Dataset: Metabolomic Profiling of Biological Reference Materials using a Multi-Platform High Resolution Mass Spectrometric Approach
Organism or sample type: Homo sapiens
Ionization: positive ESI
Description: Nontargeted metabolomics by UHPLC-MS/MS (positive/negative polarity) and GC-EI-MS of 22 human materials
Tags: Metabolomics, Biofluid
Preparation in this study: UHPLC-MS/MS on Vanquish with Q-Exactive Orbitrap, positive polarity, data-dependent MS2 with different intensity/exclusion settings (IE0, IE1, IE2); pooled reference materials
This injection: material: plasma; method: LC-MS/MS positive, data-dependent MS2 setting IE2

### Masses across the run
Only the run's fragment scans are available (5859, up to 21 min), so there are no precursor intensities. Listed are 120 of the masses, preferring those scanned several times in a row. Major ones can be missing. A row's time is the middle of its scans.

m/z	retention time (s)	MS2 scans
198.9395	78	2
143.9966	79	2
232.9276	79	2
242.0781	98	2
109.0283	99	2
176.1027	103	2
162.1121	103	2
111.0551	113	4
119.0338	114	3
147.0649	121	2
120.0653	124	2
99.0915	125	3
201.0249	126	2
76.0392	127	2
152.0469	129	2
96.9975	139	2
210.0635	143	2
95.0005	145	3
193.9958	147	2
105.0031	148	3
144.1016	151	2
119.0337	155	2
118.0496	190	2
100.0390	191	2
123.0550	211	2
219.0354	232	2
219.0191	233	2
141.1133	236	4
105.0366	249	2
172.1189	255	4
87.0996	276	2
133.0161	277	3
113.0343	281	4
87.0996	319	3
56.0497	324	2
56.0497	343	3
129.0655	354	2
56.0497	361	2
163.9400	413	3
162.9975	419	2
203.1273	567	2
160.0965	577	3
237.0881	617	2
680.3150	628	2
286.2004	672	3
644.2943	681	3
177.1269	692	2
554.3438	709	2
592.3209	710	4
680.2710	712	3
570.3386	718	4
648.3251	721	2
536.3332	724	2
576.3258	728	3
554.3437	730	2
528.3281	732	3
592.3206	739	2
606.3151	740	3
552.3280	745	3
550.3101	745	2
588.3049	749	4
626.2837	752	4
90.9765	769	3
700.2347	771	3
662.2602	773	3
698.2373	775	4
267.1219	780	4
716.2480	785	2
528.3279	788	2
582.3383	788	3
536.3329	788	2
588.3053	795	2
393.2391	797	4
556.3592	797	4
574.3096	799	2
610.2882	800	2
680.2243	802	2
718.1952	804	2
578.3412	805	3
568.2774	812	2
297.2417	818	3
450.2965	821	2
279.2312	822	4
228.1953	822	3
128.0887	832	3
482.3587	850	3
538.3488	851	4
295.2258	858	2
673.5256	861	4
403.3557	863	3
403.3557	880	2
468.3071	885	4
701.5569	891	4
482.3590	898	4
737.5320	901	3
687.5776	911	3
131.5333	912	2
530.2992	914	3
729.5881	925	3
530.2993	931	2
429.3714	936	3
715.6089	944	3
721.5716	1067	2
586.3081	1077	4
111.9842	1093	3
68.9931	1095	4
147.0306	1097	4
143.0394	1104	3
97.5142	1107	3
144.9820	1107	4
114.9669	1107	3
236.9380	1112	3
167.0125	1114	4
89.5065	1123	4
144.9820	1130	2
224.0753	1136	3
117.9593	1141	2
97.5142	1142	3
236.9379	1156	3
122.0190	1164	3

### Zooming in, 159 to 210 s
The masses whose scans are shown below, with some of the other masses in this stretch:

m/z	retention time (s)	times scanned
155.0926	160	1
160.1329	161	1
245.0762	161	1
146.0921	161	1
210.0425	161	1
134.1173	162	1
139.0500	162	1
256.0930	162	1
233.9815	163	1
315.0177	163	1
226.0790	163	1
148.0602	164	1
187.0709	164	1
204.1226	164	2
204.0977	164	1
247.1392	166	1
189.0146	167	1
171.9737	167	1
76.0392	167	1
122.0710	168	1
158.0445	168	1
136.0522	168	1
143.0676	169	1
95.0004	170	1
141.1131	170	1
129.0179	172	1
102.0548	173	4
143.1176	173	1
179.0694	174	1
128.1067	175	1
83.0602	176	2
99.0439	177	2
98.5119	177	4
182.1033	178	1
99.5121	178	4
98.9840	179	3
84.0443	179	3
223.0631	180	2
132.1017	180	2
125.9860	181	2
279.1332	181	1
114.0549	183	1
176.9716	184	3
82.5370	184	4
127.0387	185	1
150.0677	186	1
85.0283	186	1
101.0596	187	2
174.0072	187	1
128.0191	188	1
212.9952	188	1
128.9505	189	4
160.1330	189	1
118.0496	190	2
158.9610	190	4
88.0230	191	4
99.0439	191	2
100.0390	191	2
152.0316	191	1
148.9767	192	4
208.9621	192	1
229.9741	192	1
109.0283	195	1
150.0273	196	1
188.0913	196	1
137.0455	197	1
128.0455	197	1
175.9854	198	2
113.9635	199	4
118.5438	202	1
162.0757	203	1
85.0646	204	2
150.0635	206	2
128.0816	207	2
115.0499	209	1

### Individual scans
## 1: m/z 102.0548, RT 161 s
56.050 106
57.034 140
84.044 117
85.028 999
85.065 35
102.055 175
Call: C4H8NO2+; most likely C4H7NO2 as [M+H]+. No structure assigned.
Chance of each structure for C4H7NO2 [M+H]+: Homoserine lactone, NC1CCOC1=O 13%; 4-aminooxolan-2-one, NC1COC(=O)C1 4%; Acetoacetamide, CC(=O)CC(N)=O 3%; 5-aminooxolan-2-one, NC1CCC(=O)O1 3%; none of these 77%
Annotated peaks: 56.050 = C3H6N+ (loss of CH2O2); 57.034 = C3H5O+ (loss of CH3NO); 84.044 = C4H6NO+ (loss of H2O); 85.028 = C4H5O2+ (loss of NH3); 102.055 = C4H8NO2+ precursor

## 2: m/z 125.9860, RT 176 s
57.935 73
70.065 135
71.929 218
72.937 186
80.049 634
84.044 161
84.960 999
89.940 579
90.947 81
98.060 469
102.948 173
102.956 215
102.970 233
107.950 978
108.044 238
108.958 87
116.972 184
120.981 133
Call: Reads as inorganic or metal-containing ion.

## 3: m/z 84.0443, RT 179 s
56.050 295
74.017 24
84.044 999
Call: C4H6NO+; most likely C4H5NO as [M+H]+. No structure assigned. This scan alone may not settle the call.
Annotated peaks: 56.050 = C3H6N+ (loss of CO); 84.044 = C4H6NO+ precursor

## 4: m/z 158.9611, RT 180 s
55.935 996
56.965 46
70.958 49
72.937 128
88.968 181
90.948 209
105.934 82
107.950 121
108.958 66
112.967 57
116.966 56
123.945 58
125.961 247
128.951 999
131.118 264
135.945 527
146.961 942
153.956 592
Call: Reads as inorganic or metal-containing ion.

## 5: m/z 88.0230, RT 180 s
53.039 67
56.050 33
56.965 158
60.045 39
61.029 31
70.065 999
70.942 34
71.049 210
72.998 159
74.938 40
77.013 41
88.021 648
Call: No formula scored well. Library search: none.

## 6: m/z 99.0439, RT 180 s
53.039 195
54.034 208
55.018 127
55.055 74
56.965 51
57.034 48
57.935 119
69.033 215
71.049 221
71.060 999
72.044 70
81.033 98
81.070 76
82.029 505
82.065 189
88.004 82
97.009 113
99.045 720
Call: The ion is C5H7O2+.

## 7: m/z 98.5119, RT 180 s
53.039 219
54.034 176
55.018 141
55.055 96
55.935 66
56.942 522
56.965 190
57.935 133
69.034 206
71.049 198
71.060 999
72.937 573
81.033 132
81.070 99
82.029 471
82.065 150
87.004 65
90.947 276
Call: No formula scored well. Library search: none.

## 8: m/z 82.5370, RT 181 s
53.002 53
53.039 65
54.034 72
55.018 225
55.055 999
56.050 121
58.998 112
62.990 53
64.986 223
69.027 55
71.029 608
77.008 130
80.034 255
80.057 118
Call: No formula scored well. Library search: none.

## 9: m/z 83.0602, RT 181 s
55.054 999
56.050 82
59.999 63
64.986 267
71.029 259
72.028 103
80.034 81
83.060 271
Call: The ion is C4H7N2+. This scan alone may not settle the call.

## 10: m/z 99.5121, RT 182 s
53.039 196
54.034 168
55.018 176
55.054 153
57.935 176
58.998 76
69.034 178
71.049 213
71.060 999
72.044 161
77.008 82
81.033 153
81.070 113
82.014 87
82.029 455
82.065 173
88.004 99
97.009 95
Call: No formula scored well. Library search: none.

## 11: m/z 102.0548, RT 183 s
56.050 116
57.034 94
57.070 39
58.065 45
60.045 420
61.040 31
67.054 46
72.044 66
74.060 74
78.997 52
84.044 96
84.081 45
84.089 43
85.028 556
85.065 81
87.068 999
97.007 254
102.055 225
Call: The ion is C4H8NO2+.

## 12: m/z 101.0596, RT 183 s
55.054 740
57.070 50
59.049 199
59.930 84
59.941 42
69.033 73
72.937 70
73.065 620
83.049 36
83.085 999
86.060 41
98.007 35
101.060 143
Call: C5H9O2+; most likely C5H8O2 as [M+H]+. No structure assigned.
Chance of each structure for C5H8O2 [M+H]+: Methyl methacrylate, C=C(C)C(=O)OC 26%; Tiglic acid, CC=C(C)C(=O)O 5%; none of these 69%
Annotated peaks: 55.054 = C4H7+ (loss of CH2O2); 57.070 = C4H9+ (loss of CO2); 59.049 = C3H7O+ (loss of C2H2O); 69.033 = C4H5O+ (loss of CH4O); 73.065 = C4H9O+ (loss of CO); 101.060 = C5H9O2+ precursor

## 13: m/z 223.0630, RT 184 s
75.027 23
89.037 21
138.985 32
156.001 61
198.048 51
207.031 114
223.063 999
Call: Reads as siloxane background ion.

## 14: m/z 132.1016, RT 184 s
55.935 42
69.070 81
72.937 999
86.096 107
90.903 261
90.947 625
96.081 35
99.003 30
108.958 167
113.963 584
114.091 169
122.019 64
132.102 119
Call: The ion is C6H14NO2+. Some main peaks are unassigned, so the spectrum may be mixed.

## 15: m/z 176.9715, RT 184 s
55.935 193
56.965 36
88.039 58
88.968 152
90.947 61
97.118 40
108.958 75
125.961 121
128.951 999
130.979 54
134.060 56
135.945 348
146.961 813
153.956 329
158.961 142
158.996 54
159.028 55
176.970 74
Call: Reads as inorganic or metal-containing ion.

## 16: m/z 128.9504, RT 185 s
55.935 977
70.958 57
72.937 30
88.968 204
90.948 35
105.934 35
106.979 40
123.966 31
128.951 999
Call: Reads as inorganic or metal-containing ion.

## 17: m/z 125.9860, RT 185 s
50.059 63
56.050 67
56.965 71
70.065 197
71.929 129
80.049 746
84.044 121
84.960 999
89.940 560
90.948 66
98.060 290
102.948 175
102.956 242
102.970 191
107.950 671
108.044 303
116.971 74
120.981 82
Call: Reads as inorganic or metal-containing ion.

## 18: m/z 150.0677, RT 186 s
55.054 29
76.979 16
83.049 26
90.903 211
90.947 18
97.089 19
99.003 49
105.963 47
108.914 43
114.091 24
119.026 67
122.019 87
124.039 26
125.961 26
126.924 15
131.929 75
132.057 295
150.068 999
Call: Mass differences fit H2O to 132.057, CH5N to 119.026. By mass alone: 114.091 C6H12NO+, 83.049 C5H7O+, 55.054 C4H7+. No formula scored well. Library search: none.

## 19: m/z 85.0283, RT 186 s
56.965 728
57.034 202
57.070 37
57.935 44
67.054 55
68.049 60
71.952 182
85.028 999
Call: C4H5O2+; most likely C4H4O2 as [M+H]+. No structure assigned.

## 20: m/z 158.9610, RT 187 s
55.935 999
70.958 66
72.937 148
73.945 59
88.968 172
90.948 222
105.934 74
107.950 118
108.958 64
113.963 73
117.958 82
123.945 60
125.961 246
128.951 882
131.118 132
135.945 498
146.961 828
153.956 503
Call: Reads as inorganic or metal-containing ion.

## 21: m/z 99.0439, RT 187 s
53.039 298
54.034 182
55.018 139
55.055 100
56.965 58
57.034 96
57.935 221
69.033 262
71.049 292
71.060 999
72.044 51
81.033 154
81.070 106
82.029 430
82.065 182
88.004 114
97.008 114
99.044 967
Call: The ion is C5H7O2+.

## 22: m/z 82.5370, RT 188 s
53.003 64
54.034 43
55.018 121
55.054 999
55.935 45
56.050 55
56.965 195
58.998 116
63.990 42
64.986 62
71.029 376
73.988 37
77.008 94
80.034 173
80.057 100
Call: No formula scored well. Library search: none.

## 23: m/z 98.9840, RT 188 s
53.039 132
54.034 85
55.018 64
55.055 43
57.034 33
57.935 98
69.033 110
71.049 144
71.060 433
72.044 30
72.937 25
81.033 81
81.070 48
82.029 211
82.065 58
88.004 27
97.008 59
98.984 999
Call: No formula scored well. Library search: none.

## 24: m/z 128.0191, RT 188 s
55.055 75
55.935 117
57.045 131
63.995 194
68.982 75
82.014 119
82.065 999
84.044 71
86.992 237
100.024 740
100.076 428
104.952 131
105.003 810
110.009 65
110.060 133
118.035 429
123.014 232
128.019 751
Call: Probably not a sample metabolite as such: magnesium adduct ion, MgC3H6NO3+.

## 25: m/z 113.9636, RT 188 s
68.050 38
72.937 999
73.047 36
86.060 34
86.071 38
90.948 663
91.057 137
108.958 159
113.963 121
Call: Probably not a sample metabolite as such: iron adduct ion, FeC2H4NO+.

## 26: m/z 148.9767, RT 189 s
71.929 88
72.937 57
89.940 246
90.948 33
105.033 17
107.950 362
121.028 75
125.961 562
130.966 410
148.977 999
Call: Reads as inorganic or metal-containing ion.

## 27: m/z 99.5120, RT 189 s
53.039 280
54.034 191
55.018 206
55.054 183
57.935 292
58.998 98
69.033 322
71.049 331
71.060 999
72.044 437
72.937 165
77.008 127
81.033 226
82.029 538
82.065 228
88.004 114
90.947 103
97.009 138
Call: No formula scored well. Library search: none.

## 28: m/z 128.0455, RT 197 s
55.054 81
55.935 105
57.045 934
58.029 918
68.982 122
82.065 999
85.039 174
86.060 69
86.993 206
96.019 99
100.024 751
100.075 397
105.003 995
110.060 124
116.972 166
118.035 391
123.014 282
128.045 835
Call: C4H6N3O2+; most likely C4H5N3O2 as [M+H]+. No structure assigned.

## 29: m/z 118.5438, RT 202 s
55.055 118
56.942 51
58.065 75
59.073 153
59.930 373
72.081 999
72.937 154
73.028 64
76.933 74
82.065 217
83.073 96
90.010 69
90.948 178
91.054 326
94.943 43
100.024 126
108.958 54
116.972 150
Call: No formula scored well. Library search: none.

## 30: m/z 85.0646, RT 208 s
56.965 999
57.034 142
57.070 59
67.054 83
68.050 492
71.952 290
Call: C5H9O+; most likely C5H8O as [M+H]+. No structure assigned.

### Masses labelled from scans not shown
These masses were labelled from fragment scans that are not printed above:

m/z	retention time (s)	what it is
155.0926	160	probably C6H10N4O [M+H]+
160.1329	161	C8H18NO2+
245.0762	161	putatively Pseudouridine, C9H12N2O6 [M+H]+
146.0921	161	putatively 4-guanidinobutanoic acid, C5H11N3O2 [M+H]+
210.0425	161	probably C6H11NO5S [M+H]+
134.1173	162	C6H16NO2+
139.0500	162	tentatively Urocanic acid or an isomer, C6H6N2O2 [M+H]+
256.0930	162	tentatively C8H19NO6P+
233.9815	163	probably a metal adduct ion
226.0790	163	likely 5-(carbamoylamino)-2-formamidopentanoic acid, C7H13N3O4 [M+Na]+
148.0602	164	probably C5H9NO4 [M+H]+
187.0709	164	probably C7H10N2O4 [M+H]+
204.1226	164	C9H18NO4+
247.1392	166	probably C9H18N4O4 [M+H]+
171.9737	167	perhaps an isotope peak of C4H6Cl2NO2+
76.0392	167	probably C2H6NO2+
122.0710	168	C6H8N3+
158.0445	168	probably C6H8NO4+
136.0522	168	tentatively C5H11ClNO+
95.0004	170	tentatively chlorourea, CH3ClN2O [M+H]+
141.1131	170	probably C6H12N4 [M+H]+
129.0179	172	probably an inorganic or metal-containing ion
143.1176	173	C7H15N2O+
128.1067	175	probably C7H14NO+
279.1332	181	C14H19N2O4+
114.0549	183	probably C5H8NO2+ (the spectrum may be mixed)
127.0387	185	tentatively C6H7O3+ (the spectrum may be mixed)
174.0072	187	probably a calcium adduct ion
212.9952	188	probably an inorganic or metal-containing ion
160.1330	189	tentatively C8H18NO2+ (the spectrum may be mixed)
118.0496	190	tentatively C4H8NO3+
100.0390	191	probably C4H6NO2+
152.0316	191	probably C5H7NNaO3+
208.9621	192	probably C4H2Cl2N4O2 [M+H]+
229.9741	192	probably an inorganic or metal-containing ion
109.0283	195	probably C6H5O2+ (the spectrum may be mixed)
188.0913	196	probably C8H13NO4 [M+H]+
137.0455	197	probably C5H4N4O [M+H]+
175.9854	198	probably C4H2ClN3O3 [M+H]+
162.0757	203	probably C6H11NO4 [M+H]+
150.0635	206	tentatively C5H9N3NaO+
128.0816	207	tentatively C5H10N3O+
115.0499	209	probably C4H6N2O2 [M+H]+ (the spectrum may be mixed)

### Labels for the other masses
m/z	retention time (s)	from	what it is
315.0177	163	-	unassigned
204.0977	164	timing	probably [M+H]+ of the molecule that gives 226.0790 (likely 5-(carbamoylamino)-2-formamidopentanoic acid)
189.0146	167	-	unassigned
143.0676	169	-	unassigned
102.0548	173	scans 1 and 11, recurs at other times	probably C4H7NO2 [M+H]+ (perhaps background, or a peak's tail)
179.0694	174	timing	probably [M+K]+ of the molecule that gives 141.1131 (C6H12N4)
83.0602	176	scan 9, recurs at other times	probably C4H7N2+ (perhaps background, or a peak's tail)
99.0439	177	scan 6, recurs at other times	probably C5H7O2+ (perhaps background, or a peak's tail)
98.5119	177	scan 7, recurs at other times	unassigned (perhaps background, or a peak's tail)
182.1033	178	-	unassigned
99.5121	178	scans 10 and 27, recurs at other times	unassigned (perhaps background, or a peak's tail)
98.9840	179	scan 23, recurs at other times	unassigned (perhaps background, or a peak's tail)
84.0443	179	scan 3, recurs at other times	probably C4H5NO [M+H]+ (perhaps background, or a peak's tail)
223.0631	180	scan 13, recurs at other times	probably a siloxane background ion (perhaps background, or a peak's tail)
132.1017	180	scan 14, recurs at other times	probably C6H14NO2+ (the spectrum may be mixed) (perhaps background, or a peak's tail)
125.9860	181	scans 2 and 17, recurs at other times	probably an inorganic or metal-containing ion (perhaps background, or a peak's tail)
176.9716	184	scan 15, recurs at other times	probably an inorganic or metal-containing ion (perhaps background, or a peak's tail)
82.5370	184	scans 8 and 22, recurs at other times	unassigned (perhaps background, or a peak's tail)
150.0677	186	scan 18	unassigned
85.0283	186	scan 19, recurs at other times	probably C4H4O2 [M+H]+ (perhaps background, or a peak's tail)
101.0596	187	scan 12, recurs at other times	probably C5H8O2 [M+H]+ (perhaps background, or a peak's tail)
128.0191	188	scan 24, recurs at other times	probably a magnesium adduct ion (perhaps background, or a peak's tail)
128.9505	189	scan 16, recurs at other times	probably an inorganic or metal-containing ion (perhaps background, or a peak's tail)
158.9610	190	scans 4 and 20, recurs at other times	probably an inorganic or metal-containing ion (perhaps background, or a peak's tail)
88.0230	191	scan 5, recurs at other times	unassigned (perhaps background, or a peak's tail)
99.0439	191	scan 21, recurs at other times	probably C5H7O2+ (perhaps background, or a peak's tail)
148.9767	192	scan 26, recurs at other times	probably an inorganic or metal-containing ion (perhaps background, or a peak's tail)
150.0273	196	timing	probably [M+Na]+ of the molecule that gives 128.0455 (C4H5N3O2)
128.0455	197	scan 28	probably C4H5N3O2 [M+H]+
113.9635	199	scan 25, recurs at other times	probably an iron adduct ion (perhaps background, or a peak's tail)
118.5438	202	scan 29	unassigned
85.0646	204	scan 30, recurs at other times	probably C5H8O [M+H]+ (perhaps background, or a peak's tail)

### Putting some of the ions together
- At 163 s, 2 masses probably come from one molecule, likely 5-(carbamoylamino)-2-formamidopentanoic acid (C7H13N3O4): 226.0790 [M+Na]+ and 204.0977 [M+H]+.
- At 170 s, 2 masses probably come from one molecule, C6H12N4: 141.1131 [M+H]+ and 179.0694 [M+K]+.
- At 197 s, 2 masses probably come from one molecule, C4H5N3O2: 128.0455 [M+H]+ and 150.0273 [M+Na]+.